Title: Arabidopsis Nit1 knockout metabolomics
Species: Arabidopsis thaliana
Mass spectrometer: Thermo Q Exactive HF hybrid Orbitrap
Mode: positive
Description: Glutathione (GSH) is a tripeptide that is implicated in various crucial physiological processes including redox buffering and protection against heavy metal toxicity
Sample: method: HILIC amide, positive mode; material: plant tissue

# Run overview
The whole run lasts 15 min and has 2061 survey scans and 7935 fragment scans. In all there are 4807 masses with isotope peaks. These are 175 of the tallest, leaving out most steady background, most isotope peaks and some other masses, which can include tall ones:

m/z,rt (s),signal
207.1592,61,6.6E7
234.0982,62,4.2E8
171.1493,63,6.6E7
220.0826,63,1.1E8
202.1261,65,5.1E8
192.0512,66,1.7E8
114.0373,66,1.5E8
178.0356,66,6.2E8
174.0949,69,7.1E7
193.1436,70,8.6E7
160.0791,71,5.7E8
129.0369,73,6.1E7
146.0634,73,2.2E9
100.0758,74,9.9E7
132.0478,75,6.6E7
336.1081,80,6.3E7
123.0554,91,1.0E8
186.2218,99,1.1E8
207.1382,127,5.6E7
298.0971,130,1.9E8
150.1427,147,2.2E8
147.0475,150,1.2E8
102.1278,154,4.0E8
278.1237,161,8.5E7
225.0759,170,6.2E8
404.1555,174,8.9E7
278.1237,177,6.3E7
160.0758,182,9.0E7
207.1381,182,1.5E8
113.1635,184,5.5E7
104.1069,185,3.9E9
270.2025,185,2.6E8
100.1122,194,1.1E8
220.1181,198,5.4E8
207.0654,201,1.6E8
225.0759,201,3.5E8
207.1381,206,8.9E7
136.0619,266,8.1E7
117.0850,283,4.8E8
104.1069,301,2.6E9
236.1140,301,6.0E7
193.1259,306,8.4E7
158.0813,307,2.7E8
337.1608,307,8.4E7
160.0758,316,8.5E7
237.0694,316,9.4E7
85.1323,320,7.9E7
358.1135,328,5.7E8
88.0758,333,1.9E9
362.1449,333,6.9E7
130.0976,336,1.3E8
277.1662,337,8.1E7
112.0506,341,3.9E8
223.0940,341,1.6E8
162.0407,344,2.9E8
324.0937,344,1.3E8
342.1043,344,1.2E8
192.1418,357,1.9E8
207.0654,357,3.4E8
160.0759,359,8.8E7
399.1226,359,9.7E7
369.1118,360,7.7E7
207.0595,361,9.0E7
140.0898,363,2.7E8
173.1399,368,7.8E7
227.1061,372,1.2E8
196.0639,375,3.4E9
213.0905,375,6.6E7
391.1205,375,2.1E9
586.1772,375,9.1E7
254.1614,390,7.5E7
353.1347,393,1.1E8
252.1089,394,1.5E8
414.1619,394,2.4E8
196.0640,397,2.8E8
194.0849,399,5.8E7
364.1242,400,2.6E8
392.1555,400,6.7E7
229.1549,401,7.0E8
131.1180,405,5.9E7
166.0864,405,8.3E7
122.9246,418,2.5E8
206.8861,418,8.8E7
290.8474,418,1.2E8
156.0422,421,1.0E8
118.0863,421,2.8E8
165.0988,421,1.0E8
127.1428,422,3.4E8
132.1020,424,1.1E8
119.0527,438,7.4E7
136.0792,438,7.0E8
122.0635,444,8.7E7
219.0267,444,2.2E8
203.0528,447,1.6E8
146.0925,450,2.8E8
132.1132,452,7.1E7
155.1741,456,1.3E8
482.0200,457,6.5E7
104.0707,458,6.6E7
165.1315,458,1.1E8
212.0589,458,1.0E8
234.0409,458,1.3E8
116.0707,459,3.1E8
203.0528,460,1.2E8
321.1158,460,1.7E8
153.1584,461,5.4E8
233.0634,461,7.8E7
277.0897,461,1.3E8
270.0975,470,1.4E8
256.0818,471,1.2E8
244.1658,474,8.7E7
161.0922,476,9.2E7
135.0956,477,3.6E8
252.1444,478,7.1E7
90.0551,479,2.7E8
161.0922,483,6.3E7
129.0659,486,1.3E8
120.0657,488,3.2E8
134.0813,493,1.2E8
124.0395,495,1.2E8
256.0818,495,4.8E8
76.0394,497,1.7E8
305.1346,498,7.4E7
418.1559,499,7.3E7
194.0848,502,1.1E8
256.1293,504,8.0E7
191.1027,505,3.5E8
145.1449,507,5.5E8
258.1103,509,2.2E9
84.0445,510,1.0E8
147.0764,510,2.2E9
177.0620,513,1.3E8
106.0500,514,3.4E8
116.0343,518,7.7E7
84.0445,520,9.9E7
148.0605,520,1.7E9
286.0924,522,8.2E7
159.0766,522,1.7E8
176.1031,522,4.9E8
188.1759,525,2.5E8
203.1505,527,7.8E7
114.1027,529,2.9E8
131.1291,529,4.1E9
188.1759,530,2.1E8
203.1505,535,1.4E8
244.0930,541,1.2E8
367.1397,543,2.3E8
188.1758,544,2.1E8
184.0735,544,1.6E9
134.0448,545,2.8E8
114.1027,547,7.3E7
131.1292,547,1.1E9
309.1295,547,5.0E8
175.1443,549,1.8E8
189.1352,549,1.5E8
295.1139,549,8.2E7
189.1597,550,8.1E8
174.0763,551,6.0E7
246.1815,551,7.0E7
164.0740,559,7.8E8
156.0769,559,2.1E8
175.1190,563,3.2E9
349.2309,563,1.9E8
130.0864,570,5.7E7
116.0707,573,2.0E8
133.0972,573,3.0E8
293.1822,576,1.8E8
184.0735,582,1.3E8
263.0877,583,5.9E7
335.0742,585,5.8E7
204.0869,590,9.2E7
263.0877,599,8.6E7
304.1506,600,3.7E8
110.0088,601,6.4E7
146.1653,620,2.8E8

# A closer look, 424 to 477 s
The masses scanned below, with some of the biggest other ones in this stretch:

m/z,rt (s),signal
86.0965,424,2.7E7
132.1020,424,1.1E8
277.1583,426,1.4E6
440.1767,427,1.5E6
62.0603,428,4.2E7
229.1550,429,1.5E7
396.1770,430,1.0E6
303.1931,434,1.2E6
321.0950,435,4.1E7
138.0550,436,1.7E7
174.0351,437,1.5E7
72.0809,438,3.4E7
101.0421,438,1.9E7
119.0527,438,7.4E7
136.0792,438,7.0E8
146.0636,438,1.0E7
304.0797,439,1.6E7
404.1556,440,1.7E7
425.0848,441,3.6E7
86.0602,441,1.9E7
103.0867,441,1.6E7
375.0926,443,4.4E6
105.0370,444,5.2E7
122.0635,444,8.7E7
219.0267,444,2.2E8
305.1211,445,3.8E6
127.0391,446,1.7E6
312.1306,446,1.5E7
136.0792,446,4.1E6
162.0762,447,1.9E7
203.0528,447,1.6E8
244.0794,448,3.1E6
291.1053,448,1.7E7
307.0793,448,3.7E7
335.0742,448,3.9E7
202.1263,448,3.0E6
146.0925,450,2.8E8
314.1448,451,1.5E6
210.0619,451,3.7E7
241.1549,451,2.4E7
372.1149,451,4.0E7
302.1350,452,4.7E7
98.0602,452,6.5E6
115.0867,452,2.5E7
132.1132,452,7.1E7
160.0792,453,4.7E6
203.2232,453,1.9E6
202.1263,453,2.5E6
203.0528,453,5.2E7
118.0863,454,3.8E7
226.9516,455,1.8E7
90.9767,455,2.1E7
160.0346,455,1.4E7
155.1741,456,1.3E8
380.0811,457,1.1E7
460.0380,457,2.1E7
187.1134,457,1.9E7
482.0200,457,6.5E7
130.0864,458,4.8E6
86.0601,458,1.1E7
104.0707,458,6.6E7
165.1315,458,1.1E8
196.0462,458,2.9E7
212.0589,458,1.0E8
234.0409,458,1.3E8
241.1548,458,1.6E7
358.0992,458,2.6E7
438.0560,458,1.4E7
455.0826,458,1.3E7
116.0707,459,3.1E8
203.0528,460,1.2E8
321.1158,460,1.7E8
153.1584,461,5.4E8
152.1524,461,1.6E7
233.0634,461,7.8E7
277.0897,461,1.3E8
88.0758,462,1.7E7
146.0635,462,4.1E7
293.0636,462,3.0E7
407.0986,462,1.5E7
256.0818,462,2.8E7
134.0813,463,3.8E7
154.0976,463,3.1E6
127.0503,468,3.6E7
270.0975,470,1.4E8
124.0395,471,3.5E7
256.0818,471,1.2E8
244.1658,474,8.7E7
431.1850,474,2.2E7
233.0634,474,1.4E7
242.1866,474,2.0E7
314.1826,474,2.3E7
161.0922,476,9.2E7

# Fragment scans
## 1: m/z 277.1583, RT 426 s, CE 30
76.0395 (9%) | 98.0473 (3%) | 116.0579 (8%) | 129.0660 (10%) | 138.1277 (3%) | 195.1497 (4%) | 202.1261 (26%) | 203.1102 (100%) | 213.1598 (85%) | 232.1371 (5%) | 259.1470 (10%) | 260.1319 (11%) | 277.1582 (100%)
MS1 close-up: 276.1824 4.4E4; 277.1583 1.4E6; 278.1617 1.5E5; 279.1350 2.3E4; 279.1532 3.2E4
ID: Likely formula C12H24N2O3S ([M+H]+, ion C12H25N2O3S+). (p = 0.95).
Annotated peaks: 277.1582 C12H25N2O3S+ (precursor); 260.1319 C12H22NO3S+ (loss of NH3); 259.1470 C12H23N2O2S+ (loss of H2O); 232.1371 C11H22NO2S+ (loss of CH3NO); 213.1598 C11H21N2O2+ (loss of CH4OS); 203.1102 C10H19O2S+ (loss of C2H6N2O); 202.1261 C10H20NOS+ (loss of C2H5NO2); 195.1497 C11H19N2O+; 129.0660 C5H9N2O2+; 76.0395 C2H6NO2+

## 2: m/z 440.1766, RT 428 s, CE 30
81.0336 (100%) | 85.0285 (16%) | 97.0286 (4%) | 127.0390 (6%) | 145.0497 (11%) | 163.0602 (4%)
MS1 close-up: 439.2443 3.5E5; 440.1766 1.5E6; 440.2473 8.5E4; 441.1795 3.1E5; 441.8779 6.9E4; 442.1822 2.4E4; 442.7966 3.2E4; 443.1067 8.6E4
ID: Likely formula C17H26O12 ([M+NH4]+, ion C17H30NO12+). (p = 1.00).
Annotated peaks: 145.0497 C6H9O4+; 127.0390 C6H7O3+; 85.0285 C4H5O2+; 81.0336 C5H5O+

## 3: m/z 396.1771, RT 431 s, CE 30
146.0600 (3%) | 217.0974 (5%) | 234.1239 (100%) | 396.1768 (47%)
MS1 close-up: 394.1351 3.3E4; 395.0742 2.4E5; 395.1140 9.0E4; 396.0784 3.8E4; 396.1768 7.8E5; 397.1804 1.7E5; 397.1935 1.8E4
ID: Likely formula C18H25N3O7 ([M+H]+, ion C18H26N3O7+). (p = 0.96).
Annotated peaks: 396.1768 C18H26N3O7+ (precursor); 234.1239 C12H16N3O2+; 217.0974 C12H13N2O2+

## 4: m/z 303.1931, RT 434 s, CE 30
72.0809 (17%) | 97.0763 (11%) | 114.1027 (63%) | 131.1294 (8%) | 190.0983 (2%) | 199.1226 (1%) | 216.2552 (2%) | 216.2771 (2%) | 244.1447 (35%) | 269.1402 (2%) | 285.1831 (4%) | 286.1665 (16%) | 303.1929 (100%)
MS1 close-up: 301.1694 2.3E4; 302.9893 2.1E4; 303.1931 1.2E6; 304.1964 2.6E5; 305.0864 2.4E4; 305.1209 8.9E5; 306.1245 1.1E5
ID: Likely formula C15H22N6O ([M+H]+, ion C15H23N6O+). (p = 0.83).
Annotated peaks: 303.1929 C15H23N6O+ (precursor); 286.1665 C15H20N5O+ (loss of NH3); 285.1831 C15H21N6+ (loss of H2O); 244.1447 C14H18N3O+ (loss of CH5N3); 131.1294 C5H15N4+; 114.1027 C5H12N3+; 97.0763 C5H9N2+; 72.0809 C4H10N+

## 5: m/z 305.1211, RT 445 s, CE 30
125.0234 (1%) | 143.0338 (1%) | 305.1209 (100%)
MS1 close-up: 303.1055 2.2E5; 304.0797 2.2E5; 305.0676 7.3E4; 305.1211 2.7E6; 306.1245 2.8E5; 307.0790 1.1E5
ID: Likely formula C11H22O8 ([M+Na]+, ion C11H22NaO8+). This ion alone may not settle the call. (p = 0.92).
Annotated peaks: 305.1209 C11H22NaO8+ (precursor); 143.0338 C6H7O4+; 125.0234 C6H5O3+

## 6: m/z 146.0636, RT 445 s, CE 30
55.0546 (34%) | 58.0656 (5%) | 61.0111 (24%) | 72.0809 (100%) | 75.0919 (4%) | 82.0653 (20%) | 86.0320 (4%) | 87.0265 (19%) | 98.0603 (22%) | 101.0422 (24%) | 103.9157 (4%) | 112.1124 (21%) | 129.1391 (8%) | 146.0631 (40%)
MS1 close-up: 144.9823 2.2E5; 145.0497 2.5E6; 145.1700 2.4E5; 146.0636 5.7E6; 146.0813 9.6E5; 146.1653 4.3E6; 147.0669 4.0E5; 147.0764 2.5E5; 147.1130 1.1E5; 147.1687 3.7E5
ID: Ion formula C6H12NOS+; adduct and structure open. (p = 1.00).
Annotated peaks: 146.0631 C6H12NOS+ (precursor); 101.0422 C5H9S+ (loss of CH3NO); 98.0603 C5H8NO+ (loss of CH4S); 87.0265 C4H7S+ (loss of C2H5NO); 82.0653 C5H8N+ (loss of CH4OS); 72.0809 C4H10N+ (loss of C2H2OS); 61.0111 C2H5S+ (loss of C4H7NO); 58.0656 C3H8N+ (loss of C3H4OS); 55.0546 C4H7+ (loss of C2H5NOS)

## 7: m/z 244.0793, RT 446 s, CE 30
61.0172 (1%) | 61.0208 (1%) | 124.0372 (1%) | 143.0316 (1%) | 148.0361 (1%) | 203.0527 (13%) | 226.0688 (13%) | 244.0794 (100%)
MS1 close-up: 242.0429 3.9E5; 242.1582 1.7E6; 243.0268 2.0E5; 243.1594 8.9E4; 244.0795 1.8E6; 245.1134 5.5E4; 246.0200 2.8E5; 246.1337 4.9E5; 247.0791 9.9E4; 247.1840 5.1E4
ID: Likely formula C8H15NO6 ([M+Na]+, ion C8H15NNaO6+). (p = 0.99).
Annotated peaks: 244.0794 C8H15NNaO6+ (precursor); 226.0688 C8H13NNaO5+ (loss of H2O); 203.0527 C6H12NaO6+ (loss of C2H3N); 143.0316 C4H8NaO4+; 124.0372 C4H7NNaO2+
Chance of each structure for C8H15NO6 [M+Na]+: 0.15 N#CCC(O)C(O)C(O)C(O)C(O)CO (in silico); 0.13 N-Acetyl-D-Mannosamine, CC(=O)NC(C=O)C(O)C(O)C(O)CO; 0.06 N-acetylglucosamine, CC(=O)NC1C(O)OC(CO)C(O)C1O; 0.66 other

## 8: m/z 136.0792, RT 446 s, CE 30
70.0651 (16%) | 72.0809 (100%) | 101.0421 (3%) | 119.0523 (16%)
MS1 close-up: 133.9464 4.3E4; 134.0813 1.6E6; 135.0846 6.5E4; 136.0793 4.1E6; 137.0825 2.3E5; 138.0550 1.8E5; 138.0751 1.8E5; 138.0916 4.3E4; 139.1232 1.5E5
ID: Likely formula C5H13NOS ([M+H]+, ion C5H14NOS+). (p = 0.99).
Annotated peaks: 119.0523 C5H11OS+ (loss of NH3); 72.0809 C4H10N+ (loss of CH4OS); 70.0651 C4H8N+
Chance of each structure for C5H13NOS [M+H]+: 0.30 4-methylsulfinylbutan-1-amine, CS(=O)CCCCN; 0.70 other

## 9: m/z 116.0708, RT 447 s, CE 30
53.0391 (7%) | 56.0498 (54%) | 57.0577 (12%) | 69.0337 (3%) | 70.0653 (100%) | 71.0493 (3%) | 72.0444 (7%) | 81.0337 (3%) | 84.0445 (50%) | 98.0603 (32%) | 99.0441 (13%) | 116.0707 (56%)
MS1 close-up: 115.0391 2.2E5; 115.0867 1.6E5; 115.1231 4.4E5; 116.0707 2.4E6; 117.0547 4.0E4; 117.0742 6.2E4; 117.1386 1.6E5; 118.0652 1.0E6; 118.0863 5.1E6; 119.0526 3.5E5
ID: Ion formula C5H10NO2+; adduct and structure open. Possibly formed in the source. (p = 1.00).
Annotated peaks: 116.0707 C5H10NO2+ (precursor); 99.0441 C5H7O2+ (loss of NH3); 98.0603 C5H8NO+ (loss of H2O); 84.0445 C4H6NO+ (loss of CH4O); 72.0444 C3H6NO+ (loss of C2H4O); 70.0653 C4H8N+ (loss of CH2O2); 56.0498 C3H6N+ (loss of C2H4O2); 53.0391 C4H5+ (loss of CH5NO2)

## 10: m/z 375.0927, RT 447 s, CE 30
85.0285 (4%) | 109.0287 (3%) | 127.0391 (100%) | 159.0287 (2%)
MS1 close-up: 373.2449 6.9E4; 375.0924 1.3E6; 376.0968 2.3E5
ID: Likely formula C15H18O11 ([M+H]+, ion C15H19O11+). (p = 0.99).
Annotated peaks: 127.0391 C6H7O3+
Chance of each structure for C15H18O11 [M+H]+: 0.20 Cc1occc(=O)c1OC1OC(COC(=O)CC(=O)O)C(O)C(O)C1O (in silico); 0.80 other

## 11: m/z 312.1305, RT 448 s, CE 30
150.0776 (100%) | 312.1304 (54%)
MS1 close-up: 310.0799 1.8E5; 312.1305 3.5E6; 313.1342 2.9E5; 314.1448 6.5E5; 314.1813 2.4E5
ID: Likely formula C12H17N5O5 ([M+H]+, ion C12H18N5O5+). (p = 0.94).
Annotated peaks: 312.1304 C12H18N5O5+ (precursor); 150.0776 C6H8N5+
Chance of each structure for C12H17N5O5 [M+H]+: 0.15 CNc1ncnc2c1ncn2C1OC(CO)C(O)C(O)C1O; 0.85 other

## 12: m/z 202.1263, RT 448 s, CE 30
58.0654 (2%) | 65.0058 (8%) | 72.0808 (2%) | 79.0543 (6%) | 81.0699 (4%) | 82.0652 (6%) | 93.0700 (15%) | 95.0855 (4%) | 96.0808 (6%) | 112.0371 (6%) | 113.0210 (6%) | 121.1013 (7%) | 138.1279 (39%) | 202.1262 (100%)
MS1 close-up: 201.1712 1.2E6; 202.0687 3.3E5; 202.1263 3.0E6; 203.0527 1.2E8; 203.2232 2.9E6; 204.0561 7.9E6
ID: C10H19NOS, [M+H]+: 9-methanesulfinylnonanenitrile or an isomer (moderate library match). C(#N)CCCCCCCCS(C)=O.
Annotated peaks: 202.1262 C10H20NOS+ (precursor); 138.1279 C9H16N+ (loss of CH4OS); 121.1013 C9H13+; 96.0808 C6H10N+; 95.0855 C7H11+; 93.0700 C7H9+; 82.0652 C5H8N+; 81.0699 C6H9+; 79.0543 C6H7+

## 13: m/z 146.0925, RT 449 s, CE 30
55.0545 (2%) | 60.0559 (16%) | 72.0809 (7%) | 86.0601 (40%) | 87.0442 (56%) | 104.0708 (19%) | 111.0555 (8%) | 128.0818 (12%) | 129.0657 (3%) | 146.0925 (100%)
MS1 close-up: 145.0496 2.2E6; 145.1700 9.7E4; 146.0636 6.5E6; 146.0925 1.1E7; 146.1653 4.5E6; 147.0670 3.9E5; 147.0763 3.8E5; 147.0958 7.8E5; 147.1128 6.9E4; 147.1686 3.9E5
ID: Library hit: 4-guanidinobutanoic acid; C5H11N3O2; [M+H]+; NC(N)=NCCCC(=O)O.
Annotated peaks: 146.0925 C5H12N3O2+ (precursor); 129.0657 C5H9N2O2+ (loss of NH3); 128.0818 C5H10N3O+ (loss of H2O); 111.0555 C5H7N2O+ (loss of H2O + NH3); 104.0708 C4H10NO2+ (loss of CH2N2); 87.0442 C4H7O2+ (loss of CH5N3); 86.0601 C4H8NO+ (loss of CH4N2O)

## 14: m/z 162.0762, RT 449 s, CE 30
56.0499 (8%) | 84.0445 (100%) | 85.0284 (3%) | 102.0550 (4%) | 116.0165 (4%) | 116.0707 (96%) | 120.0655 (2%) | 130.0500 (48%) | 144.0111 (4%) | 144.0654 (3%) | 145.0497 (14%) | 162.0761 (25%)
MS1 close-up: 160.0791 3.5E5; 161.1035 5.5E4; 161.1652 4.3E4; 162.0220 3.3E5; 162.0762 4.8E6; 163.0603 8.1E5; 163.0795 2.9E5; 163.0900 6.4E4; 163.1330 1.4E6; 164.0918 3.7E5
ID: Putatively Glutamic acid gamma methyl ester (C6H11NO4, [M+H]+): COC(=O)CCC(N)C(=O)O.
Annotated peaks: 162.0761 C6H12NO4+ (precursor); 145.0497 C6H9O4+ (loss of NH3); 144.0654 C6H10NO3+ (loss of H2O); 130.0500 C5H8NO3+ (loss of CH4O); 116.0707 C5H10NO2+ (loss of CH2O2); 102.0550 C4H8NO2+ (loss of C2H4O2); 85.0284 C4H5O2+ (loss of C2H7NO2); 84.0445 C4H6NO+ (loss of C2H6O3); 56.0499 C3H6N+

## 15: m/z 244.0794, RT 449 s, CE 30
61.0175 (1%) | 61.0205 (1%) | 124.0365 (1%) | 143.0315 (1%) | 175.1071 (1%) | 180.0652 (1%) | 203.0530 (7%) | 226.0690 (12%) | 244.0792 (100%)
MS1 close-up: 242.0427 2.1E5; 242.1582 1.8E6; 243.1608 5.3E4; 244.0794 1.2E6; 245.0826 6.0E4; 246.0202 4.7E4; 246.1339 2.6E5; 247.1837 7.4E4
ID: Likely formula C8H15NO6 ([M+Na]+, ion C8H15NNaO6+). (p = 0.99).
Annotated peaks: 244.0792 C8H15NNaO6+ (precursor); 226.0690 C8H13NNaO5+ (loss of H2O); 203.0530 C6H12NaO6+ (loss of C2H3N); 143.0315 C4H8NaO4+; 124.0365 C4H7NNaO2+
Chance of each structure for C8H15NO6 [M+Na]+: 0.15 N#CCC(O)C(O)C(O)C(O)C(O)CO (in silico); 0.13 N-Acetyl-D-Mannosamine, CC(=O)NC(C=O)C(O)C(O)C(O)CO; 0.06 N-acetylglucosamine, CC(=O)NC1C(O)OC(CO)C(O)C1O; 0.66 other

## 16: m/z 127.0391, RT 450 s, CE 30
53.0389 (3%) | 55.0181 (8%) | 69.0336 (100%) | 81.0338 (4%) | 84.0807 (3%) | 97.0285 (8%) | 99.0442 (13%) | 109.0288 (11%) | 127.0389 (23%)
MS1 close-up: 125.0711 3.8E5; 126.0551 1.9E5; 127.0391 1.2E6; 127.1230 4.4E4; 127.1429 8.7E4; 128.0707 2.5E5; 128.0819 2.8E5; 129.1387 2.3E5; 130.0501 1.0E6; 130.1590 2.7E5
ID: Ion formula C6H7O3+; adduct and structure open. (p = 1.00).
Annotated peaks: 127.0389 C6H7O3+ (precursor); 109.0288 C6H5O2+ (loss of H2O); 99.0442 C5H7O2+ (loss of CO); 97.0285 C5H5O2+ (loss of CH2O); 69.0336 C4H5O+ (loss of C2H2O2); 55.0181 C3H3O+ (loss of C3H4O2)

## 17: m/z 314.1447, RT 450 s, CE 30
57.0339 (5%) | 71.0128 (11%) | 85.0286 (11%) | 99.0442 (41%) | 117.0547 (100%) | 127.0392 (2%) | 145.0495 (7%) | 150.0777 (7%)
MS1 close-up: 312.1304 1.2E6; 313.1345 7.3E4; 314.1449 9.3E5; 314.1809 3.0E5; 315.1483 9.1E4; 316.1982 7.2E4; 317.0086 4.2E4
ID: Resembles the [M+NH4]+ spectrum of Difructose anhydride III (OCC1OC2(COC3(CO)OC(CO)C(O)C3O2)C(O)C1O, m/z 342.1395); the precursor differs by -CO. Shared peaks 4, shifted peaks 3. Likely C11H20O9, observed as [M+NH4]+. The link is tentative.
Annotated peaks: 145.0495 C6H9O4+; 127.0392 C6H7O3+; 117.0547 C5H9O3+; 99.0442 C5H7O2+; 85.0286 C4H5O2+; 57.0339 C3H5O+

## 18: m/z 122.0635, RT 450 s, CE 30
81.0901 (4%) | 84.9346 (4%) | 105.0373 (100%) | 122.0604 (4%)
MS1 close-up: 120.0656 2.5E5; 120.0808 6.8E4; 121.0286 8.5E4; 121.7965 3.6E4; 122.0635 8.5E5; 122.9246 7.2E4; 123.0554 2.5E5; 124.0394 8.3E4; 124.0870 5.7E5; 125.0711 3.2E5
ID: Ion formula C4H12NOS+; adduct and structure open. (p = 0.98).
Annotated peaks: 105.0373 C4H9OS+ (loss of NH3)

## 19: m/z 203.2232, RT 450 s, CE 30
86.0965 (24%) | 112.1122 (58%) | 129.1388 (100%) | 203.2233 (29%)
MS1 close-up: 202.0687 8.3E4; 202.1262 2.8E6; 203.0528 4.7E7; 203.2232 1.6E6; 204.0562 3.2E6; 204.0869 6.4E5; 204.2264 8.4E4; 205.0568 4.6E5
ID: C10H26N4, seen as [M+H]+; assigned to Spermine, NCCCNCCCCNCCCN. (p = 1.00).
Annotated peaks: 203.2233 C10H27N4+ (precursor); 129.1388 C7H17N2+ (loss of C3H10N2); 86.0965 C5H12N+
Chance of each structure for C10H26N4 [M+H]+: 1.00 Spermine, NCCCNCCCCNCCCN; 0.00 other

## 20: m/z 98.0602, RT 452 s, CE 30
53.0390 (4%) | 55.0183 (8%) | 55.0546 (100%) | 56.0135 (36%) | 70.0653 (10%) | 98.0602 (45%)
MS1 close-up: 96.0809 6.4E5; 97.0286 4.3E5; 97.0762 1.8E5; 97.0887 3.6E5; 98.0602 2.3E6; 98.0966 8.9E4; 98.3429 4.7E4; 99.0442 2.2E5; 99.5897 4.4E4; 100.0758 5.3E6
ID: Ion formula C5H8NO+; adduct and structure open. Possibly formed in the source. (p = 1.00).
Annotated peaks: 98.0602 C5H8NO+ (precursor); 70.0653 C4H8N+ (loss of CO); 56.0135 C2H2NO+ (loss of C3H6); 55.0546 C4H7+ (loss of HNCO); 55.0183 C3H3O+ (loss of C2H5N); 53.0390 C4H5+ (loss of CH3NO)

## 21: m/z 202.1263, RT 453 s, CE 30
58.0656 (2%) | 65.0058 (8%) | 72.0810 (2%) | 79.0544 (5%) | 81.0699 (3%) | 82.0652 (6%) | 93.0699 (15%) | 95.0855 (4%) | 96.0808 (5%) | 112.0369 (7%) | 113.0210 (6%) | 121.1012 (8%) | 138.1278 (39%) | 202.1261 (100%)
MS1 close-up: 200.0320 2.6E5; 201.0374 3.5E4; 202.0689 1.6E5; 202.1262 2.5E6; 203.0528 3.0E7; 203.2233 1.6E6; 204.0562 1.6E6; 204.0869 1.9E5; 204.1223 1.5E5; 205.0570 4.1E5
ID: Formula C10H19NOS, ion [M+H]+. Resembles 9-methanesulfinylnonanenitrile (CS(=O)CCCCCCCCC#N) but not peak for peak; possibly an isomer.
Annotated peaks: 202.1261 C10H20NOS+ (precursor); 138.1278 C9H16N+ (loss of CH4OS); 121.1012 C9H13+; 96.0808 C6H10N+; 95.0855 C7H11+; 93.0699 C7H9+; 82.0652 C5H8N+; 81.0699 C6H9+; 79.0544 C6H7+

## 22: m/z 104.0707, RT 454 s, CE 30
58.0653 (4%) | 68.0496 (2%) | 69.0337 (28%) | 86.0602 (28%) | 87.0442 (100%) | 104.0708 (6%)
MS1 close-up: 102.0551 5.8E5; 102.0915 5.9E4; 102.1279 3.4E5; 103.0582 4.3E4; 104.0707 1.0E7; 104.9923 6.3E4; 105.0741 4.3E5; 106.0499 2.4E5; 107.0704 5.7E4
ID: Ion formula C4H10NO2+; adduct and structure open. (p = 1.00).
Annotated peaks: 104.0708 C4H10NO2+ (precursor); 87.0442 C4H7O2+ (loss of NH3); 86.0602 C4H8NO+ (loss of H2O); 69.0337 C4H5O+ (loss of H2O + NH3)

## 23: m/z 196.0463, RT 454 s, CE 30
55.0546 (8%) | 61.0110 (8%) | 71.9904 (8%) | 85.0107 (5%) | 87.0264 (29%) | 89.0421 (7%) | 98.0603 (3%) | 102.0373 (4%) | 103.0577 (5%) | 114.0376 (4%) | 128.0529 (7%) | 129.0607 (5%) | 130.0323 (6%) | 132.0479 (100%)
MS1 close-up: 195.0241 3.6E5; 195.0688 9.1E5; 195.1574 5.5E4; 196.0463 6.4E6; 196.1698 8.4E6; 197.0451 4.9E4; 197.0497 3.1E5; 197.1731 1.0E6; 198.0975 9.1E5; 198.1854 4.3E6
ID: Likely formula C6H13NO2S2 ([M+H]+, ion C6H14NO2S2+). (p = 0.97).
Annotated peaks: 132.0479 C5H10NOS+ (loss of CH4OS); 130.0323 C5H8NOS+; 128.0529 C6H10NS+; 114.0376 C5H8NS+; 103.0577 C5H11S+ (loss of CH3NO2S); 102.0373 C4H8NS+ (loss of C2H6O2S); 89.0421 C4H9S+; 87.0264 C4H7S+; 85.0107 C4H5S+; 71.9904 C2H2NS+; 61.0110 C2H5S+; 55.0546 C4H7+

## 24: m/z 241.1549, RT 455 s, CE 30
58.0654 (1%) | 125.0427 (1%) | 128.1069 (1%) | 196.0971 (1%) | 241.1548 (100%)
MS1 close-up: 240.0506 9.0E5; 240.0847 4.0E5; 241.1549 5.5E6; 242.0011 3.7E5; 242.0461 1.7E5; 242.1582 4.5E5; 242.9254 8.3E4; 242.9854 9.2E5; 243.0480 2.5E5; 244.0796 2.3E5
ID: Ion formula C12H21N2O3+; adduct and structure open. (p = 0.90).
Annotated peaks: 241.1548 C12H21N2O3+ (precursor); 196.0971 C10H14NO3+ (loss of C2H7N); 128.1069 C7H14NO+; 58.0654 C3H8N+

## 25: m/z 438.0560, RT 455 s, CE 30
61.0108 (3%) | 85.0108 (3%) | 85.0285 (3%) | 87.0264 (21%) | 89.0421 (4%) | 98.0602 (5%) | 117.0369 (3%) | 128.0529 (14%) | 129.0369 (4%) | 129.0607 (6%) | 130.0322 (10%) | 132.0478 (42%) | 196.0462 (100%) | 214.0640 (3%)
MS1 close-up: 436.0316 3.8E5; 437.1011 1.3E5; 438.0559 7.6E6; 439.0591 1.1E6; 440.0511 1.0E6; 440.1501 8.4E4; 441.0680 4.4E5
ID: [M+H]+, C12H23NO10S3, CS(=O)CCCCC(=NOS(=O)(=O)O)SC1OC(CO)C(O)C(O)C1O, Glucoraphanin [level 2].
Annotated peaks: 132.0478 C5H10NOS+; 130.0322 C5H8NOS+; 129.0369 C6H9OS+; 128.0529 C6H10NS+; 117.0369 C5H9OS+; 98.0602 C5H8NO+; 89.0421 C4H9S+; 87.0264 C4H7S+; 85.0285 C4H5O2+; 85.0108 C4H5S+; 61.0108 C2H5S+

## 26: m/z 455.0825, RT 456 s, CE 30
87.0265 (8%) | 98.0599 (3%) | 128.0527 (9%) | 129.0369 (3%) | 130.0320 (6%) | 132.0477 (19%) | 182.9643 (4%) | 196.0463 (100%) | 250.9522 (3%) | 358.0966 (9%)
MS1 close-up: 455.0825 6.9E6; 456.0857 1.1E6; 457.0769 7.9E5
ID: Appears at about the same time as scan 25, and together they fit one molecule, C12H23NO10S3, as [M+H]+ there and [M+NH4]+ here. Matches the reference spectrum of Glucoraphanin. Formula C12H23NO10S3, ion [M+NH4]+, structure CS(=O)CCCCC(=NOS(=O)(=O)O)SC1OC(CO)C(O)C(O)C1O.
Annotated peaks: 132.0477 C5H10NOS+; 130.0320 C5H8NOS+; 129.0369 C6H9OS+; 128.0527 C6H10NS+; 98.0599 C5H8NO+; 87.0265 C4H7S+

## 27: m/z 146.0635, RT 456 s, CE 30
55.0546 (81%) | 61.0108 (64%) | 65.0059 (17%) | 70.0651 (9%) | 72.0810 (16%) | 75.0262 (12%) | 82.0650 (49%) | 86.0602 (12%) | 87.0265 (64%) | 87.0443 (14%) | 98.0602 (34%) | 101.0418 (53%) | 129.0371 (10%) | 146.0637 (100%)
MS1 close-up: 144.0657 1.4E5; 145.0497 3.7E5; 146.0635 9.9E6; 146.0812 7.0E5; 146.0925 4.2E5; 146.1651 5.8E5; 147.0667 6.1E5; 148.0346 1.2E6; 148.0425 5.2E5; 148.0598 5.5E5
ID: Ion formula C6H12NOS+; adduct and structure open. (p = 1.00). Class: Sulfoxides.
Annotated peaks: 146.0637 C6H12NOS+ (precursor); 129.0371 C6H9OS+ (loss of NH3); 101.0418 C5H9S+ (loss of CH3NO); 98.0602 C5H8NO+ (loss of CH4S); 87.0265 C4H7S+ (loss of C2H5NO); 86.0602 C4H8NO+ (loss of C2H4S); 82.0650 C5H8N+ (loss of CH4OS); 75.0262 C3H7S+ (loss of C3H5NO); 72.0810 C4H10N+ (loss of C2H2OS); 70.0651 C4H8N+ (loss of C2H4OS); 65.0059 CH5OS+ (loss of C5H7N); 61.0108 C2H5S+ (loss of C4H7NO); 55.0546 C4H7+ (loss of C2H5NOS)

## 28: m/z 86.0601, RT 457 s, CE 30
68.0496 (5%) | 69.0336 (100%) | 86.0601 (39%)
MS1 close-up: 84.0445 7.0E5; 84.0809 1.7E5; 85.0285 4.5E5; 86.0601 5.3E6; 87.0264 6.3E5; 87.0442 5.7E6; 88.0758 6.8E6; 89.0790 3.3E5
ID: Comes out with scan 22, whose fragments include this mass, so it may be a piece broken off in the ion source. Going by this scan only: Ion formula C4H8NO+; adduct and structure open. (p = 1.00).
Annotated peaks: 86.0601 C4H8NO+ (precursor); 69.0336 C4H5O+ (loss of NH3); 68.0496 C4H6N+ (loss of H2O)

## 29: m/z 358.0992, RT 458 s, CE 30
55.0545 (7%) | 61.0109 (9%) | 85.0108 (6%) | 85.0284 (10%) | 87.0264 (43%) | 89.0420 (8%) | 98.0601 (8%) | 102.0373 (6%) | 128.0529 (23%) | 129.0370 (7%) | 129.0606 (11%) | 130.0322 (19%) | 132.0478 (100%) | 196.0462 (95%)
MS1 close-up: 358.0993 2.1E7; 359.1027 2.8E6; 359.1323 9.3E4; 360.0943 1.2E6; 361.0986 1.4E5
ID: [M+H]+ of C12H23NO7S2; a weak lead is CS(=O)CCCCC(=NO)SC1OC(CO)C(O)C(O)C1O or something close to it. (p = 0.54). Class: Organooxygen compounds.
Annotated peaks: 196.0462 C6H14NO2S2+; 132.0478 C5H10NOS+; 130.0322 C5H8NOS+; 129.0370 C6H9OS+; 128.0529 C6H10NS+; 102.0373 C4H8NS+; 98.0601 C5H8NO+; 89.0420 C4H9S+; 87.0264 C4H7S+; 85.0284 C4H5O2+; 85.0108 C4H5S+; 61.0109 C2H5S+; 55.0545 C4H7+
Chance of each structure for C12H23NO7S2 [M+H]+: 0.40 CS(=O)CCCCC(=NO)SC1OC(CO)C(O)C(O)C1O; 0.60 other

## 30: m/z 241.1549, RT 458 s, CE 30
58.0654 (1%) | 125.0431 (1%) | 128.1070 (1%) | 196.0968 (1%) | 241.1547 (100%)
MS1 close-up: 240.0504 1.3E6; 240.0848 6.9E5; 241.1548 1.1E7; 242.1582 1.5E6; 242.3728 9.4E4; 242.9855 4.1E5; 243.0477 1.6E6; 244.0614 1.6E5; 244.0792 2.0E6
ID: Ion formula C12H21N2O3+; adduct and structure open. (p = 0.97).
Annotated peaks: 241.1547 C12H21N2O3+ (precursor); 196.0968 C10H14NO3+ (loss of C2H7N); 128.1070 C7H14NO+; 58.0654 C3H8N+

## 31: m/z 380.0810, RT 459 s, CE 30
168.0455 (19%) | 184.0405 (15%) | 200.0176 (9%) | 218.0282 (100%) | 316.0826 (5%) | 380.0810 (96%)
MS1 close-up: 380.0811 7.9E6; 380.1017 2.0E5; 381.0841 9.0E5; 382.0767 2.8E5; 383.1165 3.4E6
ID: Comes out with scan 29, and the two masses fit one molecule, C12H23NO7S2, as [M+H]+ there and [M+Na]+ here. So this ion is probably C12H23NNaO7S2+.
Annotated peaks: 380.0810 C12H23NNaO7S2+ (precursor); 316.0826 C11H19NNaO6S+ (loss of CH4OS); 218.0282 C6H13NNaO2S2+; 200.0176 C6H11NNaOS2+; 184.0405 C6H11NNaO2S+
Chance of each structure for C12H23NO7S2 [M+Na]+: 0.47 CS(=O)CCCCC(=NO)SC1OC(CO)C(O)C(O)C1O; 0.53 other

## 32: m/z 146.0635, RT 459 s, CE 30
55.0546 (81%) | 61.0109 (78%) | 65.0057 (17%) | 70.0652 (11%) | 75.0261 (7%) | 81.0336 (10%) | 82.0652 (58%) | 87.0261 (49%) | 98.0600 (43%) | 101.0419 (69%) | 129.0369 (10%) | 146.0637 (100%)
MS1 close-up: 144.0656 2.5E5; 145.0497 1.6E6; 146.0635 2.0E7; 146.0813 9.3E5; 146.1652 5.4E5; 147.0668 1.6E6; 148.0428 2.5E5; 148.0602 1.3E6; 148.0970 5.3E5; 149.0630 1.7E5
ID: Ion formula C6H12NOS+; adduct and structure open. (p = 1.00).
Annotated peaks: 146.0637 C6H12NOS+ (precursor); 129.0369 C6H9OS+ (loss of NH3); 101.0419 C5H9S+ (loss of CH3NO); 98.0600 C5H8NO+ (loss of CH4S); 87.0261 C4H7S+ (loss of C2H5NO); 82.0652 C5H8N+ (loss of CH4OS); 81.0336 C5H5O+; 75.0261 C3H7S+ (loss of C3H5NO); 70.0652 C4H8N+ (loss of C2H4OS); 65.0057 CH5OS+ (loss of C5H7N); 61.0109 C2H5S+ (loss of C4H7NO); 55.0546 C4H7+ (loss of C2H5NOS)

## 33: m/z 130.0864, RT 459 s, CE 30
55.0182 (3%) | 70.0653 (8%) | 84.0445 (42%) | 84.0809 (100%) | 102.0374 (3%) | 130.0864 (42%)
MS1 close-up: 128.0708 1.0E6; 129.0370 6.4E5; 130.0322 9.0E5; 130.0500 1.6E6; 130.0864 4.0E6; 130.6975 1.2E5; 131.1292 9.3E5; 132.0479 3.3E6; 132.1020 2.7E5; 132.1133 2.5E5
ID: Likely formula C6H11NO2 ([M+H]+, ion C6H12NO2+). (p = 0.99). Class: Carboxylic acids and derivatives.
Annotated peaks: 130.0864 C6H12NO2+ (precursor); 84.0809 C5H10N+ (loss of CH2O2); 84.0445 C4H6NO+ (loss of C2H6O); 70.0653 C4H8N+ (loss of C2H4O2)
Chance of each structure for C6H11NO2 [M+H]+: 0.35 Pipecolic acid, O=C(O)C1CCCCN1; 0.65 other

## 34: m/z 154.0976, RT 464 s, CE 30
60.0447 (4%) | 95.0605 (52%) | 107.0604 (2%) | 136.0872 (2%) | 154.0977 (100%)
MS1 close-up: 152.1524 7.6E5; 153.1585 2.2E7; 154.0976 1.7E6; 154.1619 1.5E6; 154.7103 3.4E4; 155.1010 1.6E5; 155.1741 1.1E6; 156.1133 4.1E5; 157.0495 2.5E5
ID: Likely formula C7H11N3O ([M+H]+, ion C7H12N3O+). (p = 0.95).
Annotated peaks: 154.0977 C7H12N3O+ (precursor); 95.0605 C5H7N2+ (loss of C2H5NO); 60.0447 C2H6NO+ (loss of C5H6N2)
Chance of each structure for C7H11N3O [M+H]+: 0.38 4,5,6,7-tetrahydro-3H-imidazo[4,5-c]pyridin-6-ylmethanol, OCC1Cc2nc[nH]c2CN1; 0.07 OCN1CCc2nc[nH]c2C1 (in silico); 0.55 other

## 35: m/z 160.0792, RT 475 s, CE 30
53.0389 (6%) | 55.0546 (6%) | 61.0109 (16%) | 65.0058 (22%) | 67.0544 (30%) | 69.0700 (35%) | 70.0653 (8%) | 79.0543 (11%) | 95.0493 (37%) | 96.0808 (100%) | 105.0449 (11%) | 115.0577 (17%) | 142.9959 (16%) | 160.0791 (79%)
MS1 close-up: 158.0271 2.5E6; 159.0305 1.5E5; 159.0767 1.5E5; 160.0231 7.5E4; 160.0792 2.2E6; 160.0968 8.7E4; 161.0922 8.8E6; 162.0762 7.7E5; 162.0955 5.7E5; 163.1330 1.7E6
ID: [M+H]+ of C7H13NOS; a weak lead is 6-methylsulfinylhexanenitrile, C[S+]([O-])CCCCCC#N or something close to it. (p = 0.51).
Annotated peaks: 160.0791 C7H14NOS+ (precursor); 115.0577 C6H11S+ (loss of CH3NO); 96.0808 C6H10N+ (loss of CH4OS); 95.0493 C6H7O+; 79.0543 C6H7+; 70.0653 C4H8N+ (loss of C3H6OS); 69.0700 C5H9+ (loss of C2H5NOS); 67.0544 C5H7+ (loss of C2H7NOS); 65.0058 CH5OS+ (loss of C6H9N); 61.0109 C2H5S+ (loss of C5H9NO); 55.0546 C4H7+; 53.0389 C4H5+
Chance of each structure for C7H13NOS [M+H]+: 0.32 6-methylsulfinylhexanenitrile, C[S+]([O-])CCCCCC#N; 0.07 6-(methylthio)hexanenitrile oxide, CSCCCCCC#[N+][O-]; 0.61 other

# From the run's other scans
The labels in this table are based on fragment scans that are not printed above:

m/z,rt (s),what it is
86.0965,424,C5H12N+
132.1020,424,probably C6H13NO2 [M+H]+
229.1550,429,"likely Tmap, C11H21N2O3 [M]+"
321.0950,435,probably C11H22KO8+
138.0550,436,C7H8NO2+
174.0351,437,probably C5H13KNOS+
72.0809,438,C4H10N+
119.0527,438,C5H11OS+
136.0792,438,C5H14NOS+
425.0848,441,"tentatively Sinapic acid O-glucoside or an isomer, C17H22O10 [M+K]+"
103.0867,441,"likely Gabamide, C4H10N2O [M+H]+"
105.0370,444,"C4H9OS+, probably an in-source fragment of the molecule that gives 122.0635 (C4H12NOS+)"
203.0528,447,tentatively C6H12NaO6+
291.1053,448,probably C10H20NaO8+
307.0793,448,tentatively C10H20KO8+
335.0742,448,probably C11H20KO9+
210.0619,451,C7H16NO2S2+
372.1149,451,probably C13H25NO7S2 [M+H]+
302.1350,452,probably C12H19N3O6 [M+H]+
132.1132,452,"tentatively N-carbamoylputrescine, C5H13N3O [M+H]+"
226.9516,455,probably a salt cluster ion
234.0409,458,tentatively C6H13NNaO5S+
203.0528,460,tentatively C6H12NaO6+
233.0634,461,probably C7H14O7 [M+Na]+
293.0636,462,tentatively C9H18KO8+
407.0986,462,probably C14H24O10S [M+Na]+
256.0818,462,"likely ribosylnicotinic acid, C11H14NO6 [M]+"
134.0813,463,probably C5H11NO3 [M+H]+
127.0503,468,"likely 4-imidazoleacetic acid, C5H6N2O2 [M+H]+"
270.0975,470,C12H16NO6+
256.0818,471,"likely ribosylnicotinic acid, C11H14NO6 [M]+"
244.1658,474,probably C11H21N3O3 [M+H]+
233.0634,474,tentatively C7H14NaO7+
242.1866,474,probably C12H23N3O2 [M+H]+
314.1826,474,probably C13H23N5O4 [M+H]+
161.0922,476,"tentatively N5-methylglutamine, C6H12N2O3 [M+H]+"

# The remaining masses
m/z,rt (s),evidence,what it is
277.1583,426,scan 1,probably C12H24N2O3S [M+H]+
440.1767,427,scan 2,probably C17H26O12 [M+NH4]+
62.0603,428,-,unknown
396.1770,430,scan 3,probably C18H25N3O7 [M+H]+
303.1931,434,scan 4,probably C15H22N6O [M+H]+
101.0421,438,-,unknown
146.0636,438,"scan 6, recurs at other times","C6H12NOS+ (perhaps background, or a peak's tail)"
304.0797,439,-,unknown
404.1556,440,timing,probably [M+NH4]+ of the molecule that gives 425.0848 (tentatively Sinapic acid O-glucoside or an isomer)
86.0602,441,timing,probably [M+H-NH3]+ of the molecule that gives 103.0867 (likely Gabamide)
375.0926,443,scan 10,probably C15H18O11 [M+H]+
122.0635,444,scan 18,C4H12NOS+
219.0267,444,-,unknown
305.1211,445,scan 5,probably C11H22O8 [M+Na]+
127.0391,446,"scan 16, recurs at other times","C6H7O3+ (perhaps background, or a peak's tail)"
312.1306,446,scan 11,probably C12H17N5O5 [M+H]+
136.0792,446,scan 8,probably C5H13NOS [M+H]+
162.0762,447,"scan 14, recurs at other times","putatively Glutamic acid gamma methyl ester, C6H11NO4 [M+H]+ (perhaps background, or a peak's tail)"
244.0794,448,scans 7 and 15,probably C8H15NO6 [M+Na]+
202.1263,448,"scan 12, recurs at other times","tentatively 9-methanesulfinylnonanenitrile or an isomer, C10H19NOS [M+H]+ (perhaps background, or a peak's tail)"
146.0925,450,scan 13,"putatively 4-guanidinobutanoic acid, C5H11N3O2 [M+H]+"
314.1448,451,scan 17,probably C11H20O9 [M+NH4]+
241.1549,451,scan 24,C12H21N2O3+
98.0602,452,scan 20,C5H8NO+
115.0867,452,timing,probably [M+H-NH3]+ of the molecule that gives 132.1132 (tentatively N-carbamoylputrescine)
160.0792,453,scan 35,"tentatively 6-methylsulfinylhexanenitrile or an isomer, C7H13NOS [M+H]+"
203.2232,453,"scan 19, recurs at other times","Spermine, C10H26N4 [M+H]+ (perhaps background, or a peak's tail)"
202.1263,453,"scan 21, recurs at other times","tentatively 9-methanesulfinylnonanenitrile or an isomer, C10H19NOS [M+H]+ (perhaps background, or a peak's tail)"
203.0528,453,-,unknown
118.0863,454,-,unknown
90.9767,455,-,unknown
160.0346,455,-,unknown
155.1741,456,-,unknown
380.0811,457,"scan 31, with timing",probably [M+Na]+ of the molecule that gives 358.0992 (tentatively CS(=O)CCCCC(=NO)SC1OC(CO)C(O)C(O)C1O or an isomer)
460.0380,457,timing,probably [M+Na]+ of the molecule that gives 438.0560 (putatively Glucoraphanin)
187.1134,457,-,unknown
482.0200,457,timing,probably [M+2Na-H]+ of the molecule that gives 438.0560 (putatively Glucoraphanin)
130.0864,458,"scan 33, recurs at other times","probably C6H11NO2 [M+H]+ (perhaps background, or a peak's tail)"
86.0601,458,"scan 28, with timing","C4H8NO+, probably an in-source fragment of the molecule that gives 104.0707 (C4H10NO2+)"
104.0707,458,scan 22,C4H10NO2+
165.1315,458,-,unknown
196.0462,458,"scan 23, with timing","C6H14NO2S2+, probably an in-source fragment of the molecule that gives 358.0992 (tentatively CS(=O)CCCCC(=NO)SC1OC(CO)C(O)C(O)C1O or an isomer)"
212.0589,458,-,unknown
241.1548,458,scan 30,C12H21N2O3+
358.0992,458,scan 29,"tentatively CS(=O)CCCCC(=NO)SC1OC(CO)C(O)C(O)C1O or an isomer, C12H23NO7S2 [M+H]+"
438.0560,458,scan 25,"putatively Glucoraphanin, C12H23NO10S3 [M+H]+"
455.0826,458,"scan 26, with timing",probably [M+NH4]+ of the molecule that gives 438.0560 (putatively Glucoraphanin)
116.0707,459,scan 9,C5H10NO2+
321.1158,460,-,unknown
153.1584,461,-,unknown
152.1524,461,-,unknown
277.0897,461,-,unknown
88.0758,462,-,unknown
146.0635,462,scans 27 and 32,C6H12NOS+
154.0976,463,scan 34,probably C7H11N3O [M+H]+
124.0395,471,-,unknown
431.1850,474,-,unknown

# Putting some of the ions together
- At 441 s, 2 masses probably come from one molecule, tentatively Sinapic acid O-glucoside or an isomer (C17H22O10): 425.0848 [M+K]+ and 404.1556 [M+NH4]+.
- At 441 s, 2 masses probably come from one molecule, likely Gabamide (C4H10N2O): 103.0867 [M+H]+ and 86.0602 [M+H-NH3]+.
- At 452 s, 2 masses probably come from one molecule, tentatively N-carbamoylputrescine (C5H13N3O): 132.1132 [M+H]+ and 115.0867 [M+H-NH3]+.
- At 458 s, 4 masses probably come from one molecule, putatively Glucoraphanin (C12H23NO10S3): 438.0560 [M+H]+, 460.0380 [M+Na]+, 455.0826 [M+NH4]+ and 482.0200 [M+2Na-H]+.
- At 458 s, 3 masses probably come from one molecule, tentatively CS(=O)CCCCC(=NO)SC1OC(CO)C(O)C(O)C1O or an isomer (C12H23NO7S2): 358.0992 [M+H]+, 380.0811 [M+Na]+ and 196.0462 fragment.